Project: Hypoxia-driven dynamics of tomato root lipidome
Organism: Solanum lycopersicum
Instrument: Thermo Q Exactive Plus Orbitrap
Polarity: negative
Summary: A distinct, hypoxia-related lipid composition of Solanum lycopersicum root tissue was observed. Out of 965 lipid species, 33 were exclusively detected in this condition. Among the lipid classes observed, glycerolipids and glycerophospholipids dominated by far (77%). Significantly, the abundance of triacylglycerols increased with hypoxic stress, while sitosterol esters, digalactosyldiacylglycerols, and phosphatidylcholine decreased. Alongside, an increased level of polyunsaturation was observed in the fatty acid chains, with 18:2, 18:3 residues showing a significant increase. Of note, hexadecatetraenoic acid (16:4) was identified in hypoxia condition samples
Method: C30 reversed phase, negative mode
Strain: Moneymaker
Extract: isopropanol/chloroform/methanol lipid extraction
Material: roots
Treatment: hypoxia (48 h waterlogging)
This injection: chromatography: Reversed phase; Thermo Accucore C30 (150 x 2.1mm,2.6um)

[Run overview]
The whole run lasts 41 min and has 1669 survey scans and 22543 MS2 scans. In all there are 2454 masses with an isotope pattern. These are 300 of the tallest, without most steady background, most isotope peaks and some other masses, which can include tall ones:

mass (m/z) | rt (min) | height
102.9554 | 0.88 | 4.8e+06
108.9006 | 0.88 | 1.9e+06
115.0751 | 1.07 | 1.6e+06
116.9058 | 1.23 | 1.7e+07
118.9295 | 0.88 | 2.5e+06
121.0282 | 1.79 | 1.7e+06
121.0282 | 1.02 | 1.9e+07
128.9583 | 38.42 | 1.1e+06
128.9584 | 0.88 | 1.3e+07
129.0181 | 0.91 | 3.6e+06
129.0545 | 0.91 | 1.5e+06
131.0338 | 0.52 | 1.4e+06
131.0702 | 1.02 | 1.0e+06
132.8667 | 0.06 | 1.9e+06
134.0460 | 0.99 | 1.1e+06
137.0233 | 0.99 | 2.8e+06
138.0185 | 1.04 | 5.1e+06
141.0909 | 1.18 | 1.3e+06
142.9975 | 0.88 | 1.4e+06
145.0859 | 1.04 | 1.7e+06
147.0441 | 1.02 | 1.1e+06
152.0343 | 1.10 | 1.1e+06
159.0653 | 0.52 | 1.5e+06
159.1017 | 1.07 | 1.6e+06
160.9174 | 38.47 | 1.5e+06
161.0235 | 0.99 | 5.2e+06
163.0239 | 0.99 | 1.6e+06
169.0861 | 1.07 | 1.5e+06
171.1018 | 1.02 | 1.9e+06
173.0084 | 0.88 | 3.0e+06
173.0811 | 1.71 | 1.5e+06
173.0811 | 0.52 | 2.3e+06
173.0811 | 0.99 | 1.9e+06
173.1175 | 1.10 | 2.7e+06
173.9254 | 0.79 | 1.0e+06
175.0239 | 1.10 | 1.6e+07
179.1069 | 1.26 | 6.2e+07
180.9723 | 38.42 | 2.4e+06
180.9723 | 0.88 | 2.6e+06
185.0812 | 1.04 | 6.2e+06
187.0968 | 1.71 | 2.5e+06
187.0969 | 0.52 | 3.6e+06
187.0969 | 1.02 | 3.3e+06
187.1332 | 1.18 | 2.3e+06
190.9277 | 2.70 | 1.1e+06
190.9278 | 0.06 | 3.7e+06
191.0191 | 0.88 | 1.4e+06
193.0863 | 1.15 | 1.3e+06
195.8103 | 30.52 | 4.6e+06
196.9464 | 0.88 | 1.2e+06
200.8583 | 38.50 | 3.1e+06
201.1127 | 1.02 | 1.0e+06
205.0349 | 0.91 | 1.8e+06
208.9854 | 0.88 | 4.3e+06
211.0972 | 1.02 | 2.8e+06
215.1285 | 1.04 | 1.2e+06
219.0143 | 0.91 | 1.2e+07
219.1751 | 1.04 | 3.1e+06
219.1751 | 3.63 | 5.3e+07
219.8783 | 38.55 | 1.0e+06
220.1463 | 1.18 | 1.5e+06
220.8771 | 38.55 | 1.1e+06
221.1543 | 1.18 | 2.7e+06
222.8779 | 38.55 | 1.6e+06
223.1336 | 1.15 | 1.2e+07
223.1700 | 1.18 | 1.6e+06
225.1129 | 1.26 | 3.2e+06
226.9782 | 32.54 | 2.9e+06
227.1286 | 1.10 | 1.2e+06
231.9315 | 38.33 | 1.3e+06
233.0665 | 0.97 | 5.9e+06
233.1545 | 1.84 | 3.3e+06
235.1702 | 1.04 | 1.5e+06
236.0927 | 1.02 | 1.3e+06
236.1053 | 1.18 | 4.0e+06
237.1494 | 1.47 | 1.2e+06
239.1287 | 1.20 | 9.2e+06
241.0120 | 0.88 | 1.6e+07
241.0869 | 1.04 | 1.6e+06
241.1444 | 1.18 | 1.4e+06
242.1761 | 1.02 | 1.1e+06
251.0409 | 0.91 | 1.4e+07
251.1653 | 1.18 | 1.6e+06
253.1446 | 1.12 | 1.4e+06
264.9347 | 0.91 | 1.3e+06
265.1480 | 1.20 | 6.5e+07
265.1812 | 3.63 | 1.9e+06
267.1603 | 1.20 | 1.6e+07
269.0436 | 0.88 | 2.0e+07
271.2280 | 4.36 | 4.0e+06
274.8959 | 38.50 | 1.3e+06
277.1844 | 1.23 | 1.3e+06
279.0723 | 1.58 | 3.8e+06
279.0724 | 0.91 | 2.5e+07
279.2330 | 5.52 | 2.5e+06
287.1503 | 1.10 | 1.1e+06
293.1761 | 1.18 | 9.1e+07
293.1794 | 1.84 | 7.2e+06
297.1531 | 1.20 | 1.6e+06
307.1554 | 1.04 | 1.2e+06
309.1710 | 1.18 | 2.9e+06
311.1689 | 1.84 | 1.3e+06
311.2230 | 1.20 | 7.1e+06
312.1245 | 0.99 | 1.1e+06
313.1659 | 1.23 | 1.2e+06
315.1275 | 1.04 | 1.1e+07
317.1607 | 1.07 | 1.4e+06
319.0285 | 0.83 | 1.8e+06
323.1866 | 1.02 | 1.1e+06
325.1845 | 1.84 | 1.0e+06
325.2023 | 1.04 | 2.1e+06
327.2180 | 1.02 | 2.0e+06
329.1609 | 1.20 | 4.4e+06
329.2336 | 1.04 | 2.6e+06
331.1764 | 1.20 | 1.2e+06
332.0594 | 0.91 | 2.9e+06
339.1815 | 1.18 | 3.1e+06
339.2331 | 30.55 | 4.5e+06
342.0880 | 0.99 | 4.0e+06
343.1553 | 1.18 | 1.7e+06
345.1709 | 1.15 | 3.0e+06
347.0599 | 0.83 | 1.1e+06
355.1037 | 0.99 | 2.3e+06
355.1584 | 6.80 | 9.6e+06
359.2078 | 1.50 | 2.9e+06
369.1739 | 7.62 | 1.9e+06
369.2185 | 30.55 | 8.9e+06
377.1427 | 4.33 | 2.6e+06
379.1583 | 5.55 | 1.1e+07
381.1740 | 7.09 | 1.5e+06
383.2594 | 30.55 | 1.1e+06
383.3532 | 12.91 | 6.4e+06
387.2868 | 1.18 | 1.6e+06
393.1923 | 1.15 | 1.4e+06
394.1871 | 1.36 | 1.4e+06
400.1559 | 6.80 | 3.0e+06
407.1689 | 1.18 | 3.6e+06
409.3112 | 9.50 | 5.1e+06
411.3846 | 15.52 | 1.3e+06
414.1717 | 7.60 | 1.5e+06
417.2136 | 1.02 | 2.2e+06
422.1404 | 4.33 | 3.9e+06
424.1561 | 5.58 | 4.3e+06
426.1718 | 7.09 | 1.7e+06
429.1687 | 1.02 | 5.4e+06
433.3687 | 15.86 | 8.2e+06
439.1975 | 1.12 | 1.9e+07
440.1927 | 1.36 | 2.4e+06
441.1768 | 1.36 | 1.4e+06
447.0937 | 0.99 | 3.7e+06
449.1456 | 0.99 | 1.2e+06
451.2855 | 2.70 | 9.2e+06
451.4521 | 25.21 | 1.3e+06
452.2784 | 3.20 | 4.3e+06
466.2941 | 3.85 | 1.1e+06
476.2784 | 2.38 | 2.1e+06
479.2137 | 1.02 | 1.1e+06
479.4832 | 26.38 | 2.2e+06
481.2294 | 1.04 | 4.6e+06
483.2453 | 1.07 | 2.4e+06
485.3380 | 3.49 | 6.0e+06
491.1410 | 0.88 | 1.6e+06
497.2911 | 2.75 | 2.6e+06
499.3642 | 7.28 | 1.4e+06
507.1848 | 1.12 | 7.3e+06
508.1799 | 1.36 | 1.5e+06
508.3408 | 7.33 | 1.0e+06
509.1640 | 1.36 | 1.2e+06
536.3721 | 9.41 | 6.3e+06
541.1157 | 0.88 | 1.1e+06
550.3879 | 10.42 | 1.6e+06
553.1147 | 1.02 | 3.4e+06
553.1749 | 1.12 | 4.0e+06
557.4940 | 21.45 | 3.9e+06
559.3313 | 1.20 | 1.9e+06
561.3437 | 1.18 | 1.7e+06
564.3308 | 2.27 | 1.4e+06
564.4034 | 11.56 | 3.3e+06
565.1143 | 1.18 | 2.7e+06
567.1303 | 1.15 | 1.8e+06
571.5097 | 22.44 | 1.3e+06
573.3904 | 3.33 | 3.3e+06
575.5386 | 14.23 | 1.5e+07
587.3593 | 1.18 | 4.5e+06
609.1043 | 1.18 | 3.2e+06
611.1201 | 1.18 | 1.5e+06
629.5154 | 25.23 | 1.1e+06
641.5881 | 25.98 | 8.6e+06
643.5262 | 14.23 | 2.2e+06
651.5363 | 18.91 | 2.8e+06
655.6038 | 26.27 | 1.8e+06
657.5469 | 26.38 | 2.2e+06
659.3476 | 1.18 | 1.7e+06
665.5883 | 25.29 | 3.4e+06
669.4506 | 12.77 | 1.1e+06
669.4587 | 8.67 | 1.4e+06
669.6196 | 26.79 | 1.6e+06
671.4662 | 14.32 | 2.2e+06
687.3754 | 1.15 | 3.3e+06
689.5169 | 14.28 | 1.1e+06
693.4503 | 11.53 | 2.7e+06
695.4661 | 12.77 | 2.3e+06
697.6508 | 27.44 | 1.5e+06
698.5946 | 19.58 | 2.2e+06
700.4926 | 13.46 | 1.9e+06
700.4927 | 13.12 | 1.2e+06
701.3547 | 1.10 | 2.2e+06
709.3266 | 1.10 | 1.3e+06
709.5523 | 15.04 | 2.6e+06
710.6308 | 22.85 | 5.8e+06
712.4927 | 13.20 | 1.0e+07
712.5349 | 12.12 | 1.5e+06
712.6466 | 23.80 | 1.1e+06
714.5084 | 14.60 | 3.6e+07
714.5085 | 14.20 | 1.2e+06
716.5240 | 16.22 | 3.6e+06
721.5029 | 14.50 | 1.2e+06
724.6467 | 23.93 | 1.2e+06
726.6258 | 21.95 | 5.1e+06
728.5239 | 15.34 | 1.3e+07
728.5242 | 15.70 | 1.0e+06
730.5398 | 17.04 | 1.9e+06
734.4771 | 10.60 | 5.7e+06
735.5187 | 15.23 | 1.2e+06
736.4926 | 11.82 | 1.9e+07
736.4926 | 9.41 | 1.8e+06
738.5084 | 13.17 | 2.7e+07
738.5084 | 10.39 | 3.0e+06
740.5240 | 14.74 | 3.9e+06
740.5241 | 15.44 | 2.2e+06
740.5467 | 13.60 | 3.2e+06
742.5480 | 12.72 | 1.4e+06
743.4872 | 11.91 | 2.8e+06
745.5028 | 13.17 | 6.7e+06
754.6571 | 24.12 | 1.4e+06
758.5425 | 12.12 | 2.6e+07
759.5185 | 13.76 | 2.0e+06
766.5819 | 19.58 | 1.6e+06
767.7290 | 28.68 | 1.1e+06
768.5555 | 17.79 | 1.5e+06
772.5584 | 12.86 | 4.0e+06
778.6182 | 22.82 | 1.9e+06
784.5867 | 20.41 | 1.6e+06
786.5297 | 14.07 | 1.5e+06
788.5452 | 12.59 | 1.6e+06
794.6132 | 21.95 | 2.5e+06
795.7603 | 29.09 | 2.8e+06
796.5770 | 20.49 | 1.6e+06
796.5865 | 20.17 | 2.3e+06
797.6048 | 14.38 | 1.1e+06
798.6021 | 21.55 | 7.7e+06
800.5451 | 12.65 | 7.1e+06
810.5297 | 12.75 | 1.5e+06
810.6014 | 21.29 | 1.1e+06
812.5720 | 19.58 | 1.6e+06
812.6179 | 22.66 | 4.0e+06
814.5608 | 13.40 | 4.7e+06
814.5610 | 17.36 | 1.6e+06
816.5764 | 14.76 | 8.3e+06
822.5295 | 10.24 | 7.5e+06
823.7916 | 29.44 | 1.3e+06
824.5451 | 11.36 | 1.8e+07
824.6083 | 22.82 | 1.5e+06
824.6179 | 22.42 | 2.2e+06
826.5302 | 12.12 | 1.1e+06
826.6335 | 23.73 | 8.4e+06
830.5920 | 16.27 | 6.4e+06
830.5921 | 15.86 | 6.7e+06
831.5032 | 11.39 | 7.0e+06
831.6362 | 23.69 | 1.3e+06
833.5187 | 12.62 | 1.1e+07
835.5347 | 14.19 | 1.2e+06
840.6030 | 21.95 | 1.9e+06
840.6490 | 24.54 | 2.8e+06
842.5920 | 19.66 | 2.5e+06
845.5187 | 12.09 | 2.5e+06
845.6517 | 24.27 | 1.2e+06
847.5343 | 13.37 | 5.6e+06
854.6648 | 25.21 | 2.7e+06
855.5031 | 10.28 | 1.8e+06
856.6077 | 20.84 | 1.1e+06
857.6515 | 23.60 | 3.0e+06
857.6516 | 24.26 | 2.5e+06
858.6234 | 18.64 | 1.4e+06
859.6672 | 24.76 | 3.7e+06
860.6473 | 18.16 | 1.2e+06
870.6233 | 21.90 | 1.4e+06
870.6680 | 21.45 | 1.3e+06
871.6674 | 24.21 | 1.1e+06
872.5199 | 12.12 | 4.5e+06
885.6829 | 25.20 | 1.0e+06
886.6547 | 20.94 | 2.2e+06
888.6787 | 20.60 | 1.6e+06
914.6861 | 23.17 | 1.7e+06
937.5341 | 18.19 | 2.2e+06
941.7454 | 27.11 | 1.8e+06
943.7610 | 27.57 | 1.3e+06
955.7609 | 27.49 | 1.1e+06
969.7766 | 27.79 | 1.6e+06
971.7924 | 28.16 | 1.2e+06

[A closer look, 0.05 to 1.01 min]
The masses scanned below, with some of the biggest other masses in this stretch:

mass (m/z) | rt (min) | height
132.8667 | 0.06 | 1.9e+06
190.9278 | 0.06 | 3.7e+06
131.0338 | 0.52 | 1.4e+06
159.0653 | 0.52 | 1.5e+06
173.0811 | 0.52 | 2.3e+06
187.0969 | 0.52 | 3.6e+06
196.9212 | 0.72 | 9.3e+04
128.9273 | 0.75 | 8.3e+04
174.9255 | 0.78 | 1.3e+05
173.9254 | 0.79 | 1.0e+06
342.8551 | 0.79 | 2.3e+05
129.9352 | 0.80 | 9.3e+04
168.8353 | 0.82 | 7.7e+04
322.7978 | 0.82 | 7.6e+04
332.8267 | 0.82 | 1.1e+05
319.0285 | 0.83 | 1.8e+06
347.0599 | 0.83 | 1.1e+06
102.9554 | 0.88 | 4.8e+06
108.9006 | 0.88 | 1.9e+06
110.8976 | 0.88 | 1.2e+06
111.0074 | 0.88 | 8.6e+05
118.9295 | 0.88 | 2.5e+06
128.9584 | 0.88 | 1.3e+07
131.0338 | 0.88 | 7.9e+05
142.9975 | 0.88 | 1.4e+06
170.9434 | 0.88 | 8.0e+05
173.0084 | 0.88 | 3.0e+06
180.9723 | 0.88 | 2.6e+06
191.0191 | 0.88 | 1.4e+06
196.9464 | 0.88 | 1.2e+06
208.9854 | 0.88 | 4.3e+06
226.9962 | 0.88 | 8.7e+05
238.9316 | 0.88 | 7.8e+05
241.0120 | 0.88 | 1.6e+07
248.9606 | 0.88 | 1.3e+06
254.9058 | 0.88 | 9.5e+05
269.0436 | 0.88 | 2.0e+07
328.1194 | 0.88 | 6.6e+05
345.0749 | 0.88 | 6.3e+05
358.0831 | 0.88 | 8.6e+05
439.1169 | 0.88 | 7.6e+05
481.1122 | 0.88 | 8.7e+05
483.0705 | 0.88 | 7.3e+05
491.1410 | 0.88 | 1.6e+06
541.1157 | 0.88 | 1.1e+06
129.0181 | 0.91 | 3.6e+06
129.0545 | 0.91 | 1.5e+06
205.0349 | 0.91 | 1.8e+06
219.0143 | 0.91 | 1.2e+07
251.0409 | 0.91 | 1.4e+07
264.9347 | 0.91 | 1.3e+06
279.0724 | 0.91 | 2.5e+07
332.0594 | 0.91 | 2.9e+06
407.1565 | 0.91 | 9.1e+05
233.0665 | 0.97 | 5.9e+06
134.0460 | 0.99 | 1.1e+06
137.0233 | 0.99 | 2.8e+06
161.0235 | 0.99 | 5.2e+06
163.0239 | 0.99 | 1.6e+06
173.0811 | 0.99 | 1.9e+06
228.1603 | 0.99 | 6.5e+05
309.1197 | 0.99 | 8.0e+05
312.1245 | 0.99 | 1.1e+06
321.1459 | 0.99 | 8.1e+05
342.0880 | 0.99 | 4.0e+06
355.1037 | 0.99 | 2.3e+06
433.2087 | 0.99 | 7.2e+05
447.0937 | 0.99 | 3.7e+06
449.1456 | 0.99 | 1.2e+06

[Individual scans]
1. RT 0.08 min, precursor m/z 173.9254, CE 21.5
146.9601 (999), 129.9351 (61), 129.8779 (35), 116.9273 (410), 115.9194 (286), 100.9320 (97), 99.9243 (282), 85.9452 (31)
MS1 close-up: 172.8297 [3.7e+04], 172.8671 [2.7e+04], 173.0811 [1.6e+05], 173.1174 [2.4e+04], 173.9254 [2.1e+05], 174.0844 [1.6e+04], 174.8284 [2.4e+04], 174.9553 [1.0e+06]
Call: Reads as inorganic or metal-containing ion.

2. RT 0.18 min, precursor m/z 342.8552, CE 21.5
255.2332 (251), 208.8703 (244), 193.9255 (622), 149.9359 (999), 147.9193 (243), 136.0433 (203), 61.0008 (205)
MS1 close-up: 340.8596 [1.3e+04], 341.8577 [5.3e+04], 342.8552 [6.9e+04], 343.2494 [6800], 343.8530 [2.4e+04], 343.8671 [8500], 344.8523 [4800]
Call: Reads as inorganic or metal-containing ion.

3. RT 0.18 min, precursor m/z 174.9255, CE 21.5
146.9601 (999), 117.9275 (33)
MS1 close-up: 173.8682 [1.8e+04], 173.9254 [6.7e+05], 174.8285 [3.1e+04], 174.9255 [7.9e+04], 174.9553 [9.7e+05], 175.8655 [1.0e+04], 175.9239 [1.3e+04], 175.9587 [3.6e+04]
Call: Reads as inorganic or metal-containing ion. The spectrum may be mixed.

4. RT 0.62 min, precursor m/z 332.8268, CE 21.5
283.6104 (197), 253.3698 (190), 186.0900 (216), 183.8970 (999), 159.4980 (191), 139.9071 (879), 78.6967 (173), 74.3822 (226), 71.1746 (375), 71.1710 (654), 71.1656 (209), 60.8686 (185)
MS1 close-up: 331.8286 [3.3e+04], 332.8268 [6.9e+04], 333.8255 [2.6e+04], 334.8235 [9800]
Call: Reads as inorganic or metal-containing ion. This scan alone may not settle the call.

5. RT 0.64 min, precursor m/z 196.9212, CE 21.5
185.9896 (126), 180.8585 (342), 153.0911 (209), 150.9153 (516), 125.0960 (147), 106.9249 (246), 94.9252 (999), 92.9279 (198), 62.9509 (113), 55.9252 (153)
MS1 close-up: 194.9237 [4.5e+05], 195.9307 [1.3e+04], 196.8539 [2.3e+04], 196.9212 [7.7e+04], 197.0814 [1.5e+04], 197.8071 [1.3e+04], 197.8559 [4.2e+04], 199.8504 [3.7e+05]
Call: Reads as inorganic or metal-containing ion. This scan alone may not settle the call.

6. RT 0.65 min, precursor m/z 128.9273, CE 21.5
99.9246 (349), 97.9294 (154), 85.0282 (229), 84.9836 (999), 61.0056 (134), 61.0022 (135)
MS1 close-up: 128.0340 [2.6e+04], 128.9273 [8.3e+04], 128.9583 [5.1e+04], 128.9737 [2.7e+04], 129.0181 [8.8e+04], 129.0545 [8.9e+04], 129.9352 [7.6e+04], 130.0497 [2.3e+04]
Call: Reads as inorganic or metal-containing ion. This scan alone may not settle the call. The spectrum may be mixed.

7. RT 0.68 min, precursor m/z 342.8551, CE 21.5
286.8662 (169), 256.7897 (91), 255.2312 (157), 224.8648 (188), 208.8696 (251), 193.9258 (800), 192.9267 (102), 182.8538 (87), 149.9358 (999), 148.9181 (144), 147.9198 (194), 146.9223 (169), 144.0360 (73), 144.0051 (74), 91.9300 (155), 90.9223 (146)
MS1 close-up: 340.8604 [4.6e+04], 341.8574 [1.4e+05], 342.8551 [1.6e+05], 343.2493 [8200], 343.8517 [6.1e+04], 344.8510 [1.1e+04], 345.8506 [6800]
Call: Reads as inorganic or metal-containing ion.

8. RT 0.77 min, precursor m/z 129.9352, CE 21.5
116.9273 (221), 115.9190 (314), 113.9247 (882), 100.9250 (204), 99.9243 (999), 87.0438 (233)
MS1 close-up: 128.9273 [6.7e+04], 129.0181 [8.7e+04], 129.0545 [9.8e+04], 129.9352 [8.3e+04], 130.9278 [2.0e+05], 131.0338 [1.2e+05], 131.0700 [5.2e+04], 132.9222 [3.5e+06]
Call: Reads as inorganic or metal-containing ion.

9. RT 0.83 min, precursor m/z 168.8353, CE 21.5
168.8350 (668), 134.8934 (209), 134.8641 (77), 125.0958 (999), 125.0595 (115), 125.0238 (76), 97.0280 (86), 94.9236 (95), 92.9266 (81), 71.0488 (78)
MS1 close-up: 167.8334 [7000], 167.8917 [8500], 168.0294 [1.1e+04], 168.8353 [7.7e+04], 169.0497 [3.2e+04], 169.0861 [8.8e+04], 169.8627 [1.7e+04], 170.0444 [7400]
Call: Reads as inorganic or metal-containing ion. This scan alone may not settle the call. The spectrum may be mixed.

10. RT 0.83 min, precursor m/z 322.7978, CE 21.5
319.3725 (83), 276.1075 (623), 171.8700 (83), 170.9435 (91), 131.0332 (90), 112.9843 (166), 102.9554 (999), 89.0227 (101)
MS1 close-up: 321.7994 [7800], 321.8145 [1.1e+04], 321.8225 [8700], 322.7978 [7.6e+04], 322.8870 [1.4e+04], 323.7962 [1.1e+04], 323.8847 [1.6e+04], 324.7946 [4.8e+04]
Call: Reads as inorganic or metal-containing ion.

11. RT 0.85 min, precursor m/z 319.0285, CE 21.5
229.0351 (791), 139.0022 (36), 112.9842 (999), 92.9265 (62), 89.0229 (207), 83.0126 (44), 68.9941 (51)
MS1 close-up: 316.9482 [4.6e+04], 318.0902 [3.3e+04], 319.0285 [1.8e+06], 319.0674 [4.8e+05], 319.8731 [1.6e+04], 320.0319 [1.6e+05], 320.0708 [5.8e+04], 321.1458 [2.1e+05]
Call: Ion formula C9H12NaO11-; adduct and structure open. Another ion of the same compound would help confirm this.

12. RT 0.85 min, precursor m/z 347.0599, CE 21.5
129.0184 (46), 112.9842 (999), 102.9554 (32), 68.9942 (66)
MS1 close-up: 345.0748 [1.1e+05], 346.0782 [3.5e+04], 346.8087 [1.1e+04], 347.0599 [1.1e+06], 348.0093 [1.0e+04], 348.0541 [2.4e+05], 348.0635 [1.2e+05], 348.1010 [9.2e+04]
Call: Ion formula probably C11H14F3O9-. Another ion of the same compound would help confirm this.

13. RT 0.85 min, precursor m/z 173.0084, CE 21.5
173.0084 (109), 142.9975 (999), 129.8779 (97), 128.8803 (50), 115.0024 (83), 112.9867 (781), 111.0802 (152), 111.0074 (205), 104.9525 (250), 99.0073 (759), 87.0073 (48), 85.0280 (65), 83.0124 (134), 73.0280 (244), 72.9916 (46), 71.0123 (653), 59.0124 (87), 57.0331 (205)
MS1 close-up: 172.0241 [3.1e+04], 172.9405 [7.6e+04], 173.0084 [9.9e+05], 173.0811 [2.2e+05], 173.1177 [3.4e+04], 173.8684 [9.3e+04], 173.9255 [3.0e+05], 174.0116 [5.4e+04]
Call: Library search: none. Formula: undetermined. Precursor loses CH2O to 142.9975, C2H4O2 to 112.9867, C2H2O3 to 99.0073.

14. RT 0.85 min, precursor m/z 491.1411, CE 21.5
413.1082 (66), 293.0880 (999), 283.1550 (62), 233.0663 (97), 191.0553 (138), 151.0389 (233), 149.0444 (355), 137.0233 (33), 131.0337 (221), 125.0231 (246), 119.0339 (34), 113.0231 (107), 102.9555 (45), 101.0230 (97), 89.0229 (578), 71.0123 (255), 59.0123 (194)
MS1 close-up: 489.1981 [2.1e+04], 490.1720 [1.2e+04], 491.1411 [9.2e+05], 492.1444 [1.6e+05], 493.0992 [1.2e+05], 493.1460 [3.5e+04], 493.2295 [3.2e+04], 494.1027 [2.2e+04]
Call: Neutral formula C19H26O12 ([M+HCOO]-); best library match Gaultherin, SMILES COC(=O)c1ccccc1OC1OC(COC2OCC(O)C(O)C2O)C(O)C(O)C1O. Isomers are not excluded. Compound class: Organic oxygen compounds > Organooxygen compounds.
Annotated peaks: 191.0553 = C7H11O6-; 233.0663 = C9H13O7-; 293.0880 = C11H17O9-; 413.1082 = C18H21O11- loss of C2H6O3

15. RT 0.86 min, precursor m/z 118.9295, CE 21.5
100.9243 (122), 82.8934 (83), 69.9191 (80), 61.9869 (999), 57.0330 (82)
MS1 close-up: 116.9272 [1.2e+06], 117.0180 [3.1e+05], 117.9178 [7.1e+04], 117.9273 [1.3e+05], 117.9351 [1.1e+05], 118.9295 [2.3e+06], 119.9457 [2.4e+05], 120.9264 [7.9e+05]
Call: Reads as inorganic or metal-containing ion.

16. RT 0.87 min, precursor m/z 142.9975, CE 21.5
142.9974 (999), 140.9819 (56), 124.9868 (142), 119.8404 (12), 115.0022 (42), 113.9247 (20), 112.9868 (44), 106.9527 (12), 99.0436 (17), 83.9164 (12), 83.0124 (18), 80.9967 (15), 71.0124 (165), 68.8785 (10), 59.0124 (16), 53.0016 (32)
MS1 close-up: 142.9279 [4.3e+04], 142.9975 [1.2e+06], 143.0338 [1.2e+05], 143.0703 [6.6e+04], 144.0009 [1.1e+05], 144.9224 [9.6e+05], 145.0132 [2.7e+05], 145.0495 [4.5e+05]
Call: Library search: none. Formula: undetermined. Precursor loses H2O to 124.9868, CO to 115.0022, CH2O to 112.9868.

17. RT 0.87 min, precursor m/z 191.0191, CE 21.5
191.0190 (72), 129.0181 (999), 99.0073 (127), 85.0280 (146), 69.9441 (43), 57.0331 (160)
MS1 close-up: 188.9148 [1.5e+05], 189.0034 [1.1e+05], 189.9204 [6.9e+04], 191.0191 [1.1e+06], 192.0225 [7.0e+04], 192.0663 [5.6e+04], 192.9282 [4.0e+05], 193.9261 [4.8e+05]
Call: Ion formula probably C6H7O7-. Another ion of the same compound would help confirm this.

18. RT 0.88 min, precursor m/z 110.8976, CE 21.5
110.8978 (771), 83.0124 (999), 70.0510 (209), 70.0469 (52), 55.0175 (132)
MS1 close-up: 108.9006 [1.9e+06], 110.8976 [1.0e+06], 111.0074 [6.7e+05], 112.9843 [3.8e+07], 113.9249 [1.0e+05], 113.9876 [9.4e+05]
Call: Reads as inorganic or metal-containing ion. This scan alone may not settle the call.

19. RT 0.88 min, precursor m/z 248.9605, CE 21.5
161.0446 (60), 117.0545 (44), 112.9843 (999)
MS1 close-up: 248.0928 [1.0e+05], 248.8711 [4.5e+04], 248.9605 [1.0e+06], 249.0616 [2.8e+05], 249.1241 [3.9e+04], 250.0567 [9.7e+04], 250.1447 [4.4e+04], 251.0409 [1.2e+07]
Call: Reads as inorganic or metal-containing ion.

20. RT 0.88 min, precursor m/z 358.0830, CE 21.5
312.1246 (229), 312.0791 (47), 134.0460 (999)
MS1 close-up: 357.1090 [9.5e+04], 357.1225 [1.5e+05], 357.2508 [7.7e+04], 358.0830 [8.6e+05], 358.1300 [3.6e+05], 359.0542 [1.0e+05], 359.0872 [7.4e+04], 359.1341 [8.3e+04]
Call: Likely formula C11H15N5O4S ([M+HCOO]-, ion C12H16N5O6S-).
Annotated peaks: 134.0460 = C4H8NO4-
Possible structures for C11H15N5O4S [M+HCOO]- (probability): 5'-Deoxy-5'-(methylsulfinyl)adenosine, C[S+]([O-])CC1OC(n2cnc3c(N)ncnc32)C(O)C1O 0.12; CSOCC1OC(n2cnc3c(N)ncnc32)C(O)C1O 0.04; none of these 0.84

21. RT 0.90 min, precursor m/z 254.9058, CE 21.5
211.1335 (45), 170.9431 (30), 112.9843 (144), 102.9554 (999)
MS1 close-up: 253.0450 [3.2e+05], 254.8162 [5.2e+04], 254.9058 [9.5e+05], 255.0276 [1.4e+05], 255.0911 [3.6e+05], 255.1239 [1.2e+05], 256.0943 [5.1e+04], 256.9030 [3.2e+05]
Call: Reads as inorganic or metal-containing ion.

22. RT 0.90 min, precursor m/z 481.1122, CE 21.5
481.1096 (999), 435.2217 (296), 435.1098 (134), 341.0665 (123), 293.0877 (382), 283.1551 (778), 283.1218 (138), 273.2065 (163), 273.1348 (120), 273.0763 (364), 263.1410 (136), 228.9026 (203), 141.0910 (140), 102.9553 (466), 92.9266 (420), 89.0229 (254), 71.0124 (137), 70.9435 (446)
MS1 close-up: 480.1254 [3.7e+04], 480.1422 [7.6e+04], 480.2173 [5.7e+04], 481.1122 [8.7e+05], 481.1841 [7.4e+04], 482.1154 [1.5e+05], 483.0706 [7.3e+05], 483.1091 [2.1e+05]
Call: Appears at about the same time as scan 14, and together they fit one molecule, C19H26O12, as [M+HCOO]- there and [M+Cl]- here. So this ion is probably C19H26ClO12-.

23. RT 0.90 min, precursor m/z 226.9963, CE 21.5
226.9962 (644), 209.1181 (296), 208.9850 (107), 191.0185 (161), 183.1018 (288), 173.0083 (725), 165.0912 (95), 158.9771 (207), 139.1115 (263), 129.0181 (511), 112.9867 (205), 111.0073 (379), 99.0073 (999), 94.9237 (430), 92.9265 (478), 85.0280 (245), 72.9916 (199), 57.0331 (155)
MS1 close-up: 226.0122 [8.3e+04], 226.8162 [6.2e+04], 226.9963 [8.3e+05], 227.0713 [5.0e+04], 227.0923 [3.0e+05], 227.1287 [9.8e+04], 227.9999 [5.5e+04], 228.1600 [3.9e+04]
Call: Ion formula probably C6H8ClO7-. Another ion of the same compound would help confirm this.

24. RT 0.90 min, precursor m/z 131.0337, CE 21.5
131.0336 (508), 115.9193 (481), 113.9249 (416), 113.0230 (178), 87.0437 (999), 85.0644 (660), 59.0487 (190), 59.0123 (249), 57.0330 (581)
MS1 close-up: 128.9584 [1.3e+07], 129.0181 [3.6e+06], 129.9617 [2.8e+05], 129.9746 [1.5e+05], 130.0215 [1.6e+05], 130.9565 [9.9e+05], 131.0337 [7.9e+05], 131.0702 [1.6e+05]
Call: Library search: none. Formula: undetermined. Precursor loses CO2 to 87.0437, C2H2O3 to 57.0330. The spectrum may be mixed.

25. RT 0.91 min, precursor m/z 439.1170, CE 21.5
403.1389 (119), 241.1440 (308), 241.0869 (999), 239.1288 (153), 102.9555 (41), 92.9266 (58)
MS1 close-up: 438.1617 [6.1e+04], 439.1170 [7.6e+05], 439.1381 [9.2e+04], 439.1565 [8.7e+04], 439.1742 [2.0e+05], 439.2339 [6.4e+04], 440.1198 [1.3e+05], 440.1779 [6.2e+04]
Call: Likely formula C21H24O8 ([M+Cl]-, ion C21H24ClO8-).
Annotated peaks: 239.1288 = C13H19O4-; 241.0869 = C15H13O3-; 241.1440 = C13H21O4-; 403.1389 = C21H23O8- loss of HCl

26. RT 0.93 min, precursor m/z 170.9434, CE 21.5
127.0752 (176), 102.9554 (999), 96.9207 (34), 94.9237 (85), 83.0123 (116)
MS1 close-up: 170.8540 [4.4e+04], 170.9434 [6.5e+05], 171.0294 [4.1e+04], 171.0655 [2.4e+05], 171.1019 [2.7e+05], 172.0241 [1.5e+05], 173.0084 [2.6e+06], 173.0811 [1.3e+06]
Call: Reads as inorganic or metal-containing ion.

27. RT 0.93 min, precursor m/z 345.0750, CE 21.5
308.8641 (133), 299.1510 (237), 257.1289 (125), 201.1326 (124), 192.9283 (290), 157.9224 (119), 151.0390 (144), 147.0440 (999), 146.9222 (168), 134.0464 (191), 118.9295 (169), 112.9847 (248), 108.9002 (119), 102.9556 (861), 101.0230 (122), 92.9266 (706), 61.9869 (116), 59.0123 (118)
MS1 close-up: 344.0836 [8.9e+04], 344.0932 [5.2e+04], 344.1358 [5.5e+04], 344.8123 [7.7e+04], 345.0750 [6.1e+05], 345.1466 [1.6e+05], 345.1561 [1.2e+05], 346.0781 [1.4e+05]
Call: Reads as inorganic or metal-containing ion.

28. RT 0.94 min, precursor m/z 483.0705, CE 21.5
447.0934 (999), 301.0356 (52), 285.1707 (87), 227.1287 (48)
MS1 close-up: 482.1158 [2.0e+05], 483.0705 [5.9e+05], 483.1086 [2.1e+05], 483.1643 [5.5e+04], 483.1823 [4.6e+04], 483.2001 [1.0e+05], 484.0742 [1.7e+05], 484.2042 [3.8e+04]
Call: Likely quercitrin, CC1OC(Oc2c(-c3ccc(O)c(O)c3)oc3cc(O)cc(O)c3c2=O)C(O)C(O)C1O or a close isomer (C21H20O11, [M+Cl]-). Class: Flavonoids.
Annotated peaks: 301.0356 = C15H9O7-; 447.0934 = C21H19O11- loss of HCl
Possible structures for C21H20O11 [M+Cl]- (probability): quercitrin, CC1OC(Oc2c(-c3ccc(O)c(O)c3)oc3cc(O)cc(O)c3c2=O)C(O)C(O)C1O 0.34; Quercetin-7-O-rhamnoside, CC1OC(Oc2cc(O)c3c(=O)c(O)c(-c4ccc(O)c(O)c4)oc3c2)C(O)C(O)C1O 0.18; O=c1c(OC2CC(O)C(O)C(CO)O2)c(-c2ccc(O)c(O)c2)oc2cc(O)cc(O)c12 0.07; quercetin 3-O-rhamnofuranoside, CC(O)C1OC(Oc2c(-c3ccc(O)c(O)c3)oc3cc(O)cc(O)c3c2=O)C(O)C1O 0.05; O=c1c(OC2CC(O)C(O)C(O)C2O)c(-c2ccc(O)c(O)c2)oc2cc(O)cc(O)c12 0.04; none of these 0.32

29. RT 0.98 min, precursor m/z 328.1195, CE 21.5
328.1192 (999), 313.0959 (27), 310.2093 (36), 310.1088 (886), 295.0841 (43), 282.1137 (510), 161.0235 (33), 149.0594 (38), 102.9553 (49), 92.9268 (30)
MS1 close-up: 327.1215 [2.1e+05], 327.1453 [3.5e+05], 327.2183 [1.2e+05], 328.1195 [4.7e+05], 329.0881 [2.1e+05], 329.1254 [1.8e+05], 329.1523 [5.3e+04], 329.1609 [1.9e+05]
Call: Ion formula C18H18NO5-; adduct and structure open.
Annotated peaks: 282.1137 = C17H16NO3- loss of CH2O2; 310.1088 = C18H16NO4- loss of H2O; 328.1192 = precursor

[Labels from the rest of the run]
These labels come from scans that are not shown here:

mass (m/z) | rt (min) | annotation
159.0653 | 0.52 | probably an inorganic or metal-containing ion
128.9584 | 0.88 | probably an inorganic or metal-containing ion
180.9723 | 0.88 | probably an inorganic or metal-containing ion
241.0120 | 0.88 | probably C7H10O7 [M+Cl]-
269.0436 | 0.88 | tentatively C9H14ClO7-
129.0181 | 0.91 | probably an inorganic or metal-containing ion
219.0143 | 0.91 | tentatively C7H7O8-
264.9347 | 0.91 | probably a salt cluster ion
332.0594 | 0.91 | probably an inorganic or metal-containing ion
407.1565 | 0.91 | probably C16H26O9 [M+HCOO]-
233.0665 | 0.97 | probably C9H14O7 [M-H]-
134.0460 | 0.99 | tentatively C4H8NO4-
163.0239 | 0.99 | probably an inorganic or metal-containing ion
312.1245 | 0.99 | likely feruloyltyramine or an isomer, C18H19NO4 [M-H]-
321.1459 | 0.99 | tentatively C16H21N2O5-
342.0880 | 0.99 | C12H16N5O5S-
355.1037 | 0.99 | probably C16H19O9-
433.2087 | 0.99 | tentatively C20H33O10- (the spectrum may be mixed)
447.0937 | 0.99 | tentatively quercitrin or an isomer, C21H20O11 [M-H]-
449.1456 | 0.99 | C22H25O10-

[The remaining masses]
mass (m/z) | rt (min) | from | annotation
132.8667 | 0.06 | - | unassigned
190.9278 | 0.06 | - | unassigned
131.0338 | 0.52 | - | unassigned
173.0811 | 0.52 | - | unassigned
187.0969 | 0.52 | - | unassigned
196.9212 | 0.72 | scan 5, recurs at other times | probably an inorganic or metal-containing ion (perhaps background, or a peak's tail)
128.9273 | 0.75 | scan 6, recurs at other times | probably an inorganic or metal-containing ion (perhaps background, or a peak's tail)
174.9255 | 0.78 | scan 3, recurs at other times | probably an inorganic or metal-containing ion (perhaps background, or a peak's tail)
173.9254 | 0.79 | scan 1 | probably an inorganic or metal-containing ion
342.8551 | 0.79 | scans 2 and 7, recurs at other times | probably an inorganic or metal-containing ion (perhaps background, or a peak's tail)
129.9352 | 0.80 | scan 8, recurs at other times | probably an inorganic or metal-containing ion (perhaps background, or a peak's tail)
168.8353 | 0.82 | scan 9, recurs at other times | probably an inorganic or metal-containing ion (perhaps background, or a peak's tail)
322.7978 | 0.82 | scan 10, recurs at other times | probably an inorganic or metal-containing ion (perhaps background, or a peak's tail)
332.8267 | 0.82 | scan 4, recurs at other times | probably an inorganic or metal-containing ion (perhaps background, or a peak's tail)
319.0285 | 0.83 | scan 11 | probably C9H12NaO11-
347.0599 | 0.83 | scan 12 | tentatively C11H14F3O9-
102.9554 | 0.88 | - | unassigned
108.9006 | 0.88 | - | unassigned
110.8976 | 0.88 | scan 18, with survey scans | probably an isotope peak of 108.9006
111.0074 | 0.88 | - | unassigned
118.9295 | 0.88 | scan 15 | probably an inorganic or metal-containing ion
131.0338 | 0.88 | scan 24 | unassigned
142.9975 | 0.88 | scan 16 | unassigned
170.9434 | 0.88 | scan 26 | probably an inorganic or metal-containing ion
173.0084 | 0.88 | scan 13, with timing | probably [M-H-H2O]- of the molecule that gives 226.9962 (tentatively C6H8O7)
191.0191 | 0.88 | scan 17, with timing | probably [M-H]- of the molecule that gives 226.9962 (tentatively C6H8O7)
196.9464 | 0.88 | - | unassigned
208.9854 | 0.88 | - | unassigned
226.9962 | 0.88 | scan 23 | tentatively C6H8ClO7-, which with 191.0191 and 173.0084 fits [M+Cl]- of C6H8O7
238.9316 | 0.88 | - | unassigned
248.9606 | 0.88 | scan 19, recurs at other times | probably an inorganic or metal-containing ion (perhaps background, or a peak's tail)
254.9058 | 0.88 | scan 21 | probably an inorganic or metal-containing ion
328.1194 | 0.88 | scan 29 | C18H18NO5-
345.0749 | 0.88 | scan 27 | probably an inorganic or metal-containing ion
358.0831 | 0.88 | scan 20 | probably C11H15N5O4S [M+HCOO]-
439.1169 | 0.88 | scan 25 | probably C21H24O8 [M+Cl]-
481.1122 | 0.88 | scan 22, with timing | probably [M+Cl]- of the molecule that gives 491.1410 (putatively Gaultherin or an isomer)
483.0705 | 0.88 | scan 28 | likely quercitrin or an isomer, C21H20O11 [M+Cl]-
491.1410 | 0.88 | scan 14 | putatively Gaultherin or an isomer, C19H26O12 [M+HCOO]-
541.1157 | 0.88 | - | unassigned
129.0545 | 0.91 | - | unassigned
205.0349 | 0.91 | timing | probably [M-H]- of the molecule that gives 241.0120 (C7H10O7)
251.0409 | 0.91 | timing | probably [M+HCOO]- of the molecule that gives 241.0120 (C7H10O7)
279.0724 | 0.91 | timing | probably [M+HCOO]- of the molecule that gives 233.0665 (C9H14O7)
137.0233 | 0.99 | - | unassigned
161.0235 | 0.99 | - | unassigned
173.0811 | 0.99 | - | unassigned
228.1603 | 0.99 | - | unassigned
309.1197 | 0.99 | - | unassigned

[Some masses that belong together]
- At 0.88 min, 2 masses probably come from one molecule, putatively Gaultherin or an isomer (C19H26O12): 491.1410 [M+HCOO]- and 481.1122 [M+Cl]-.
- At 0.88 min, 3 masses probably come from one molecule, C7H10O7: 241.0120 [M+Cl]-, 205.0349 [M-H]- and 251.0409 [M+HCOO]-.
- At 0.88 min, 3 masses probably come from one molecule, C6H8O7: 226.9962 [M+Cl]-, 191.0191 [M-H]- and 173.0084 [M-H-H2O]-.
- At 0.97 min, 2 masses probably come from one molecule, C9H14O7: 233.0665 [M-H]- and 279.0724 [M+HCOO]-.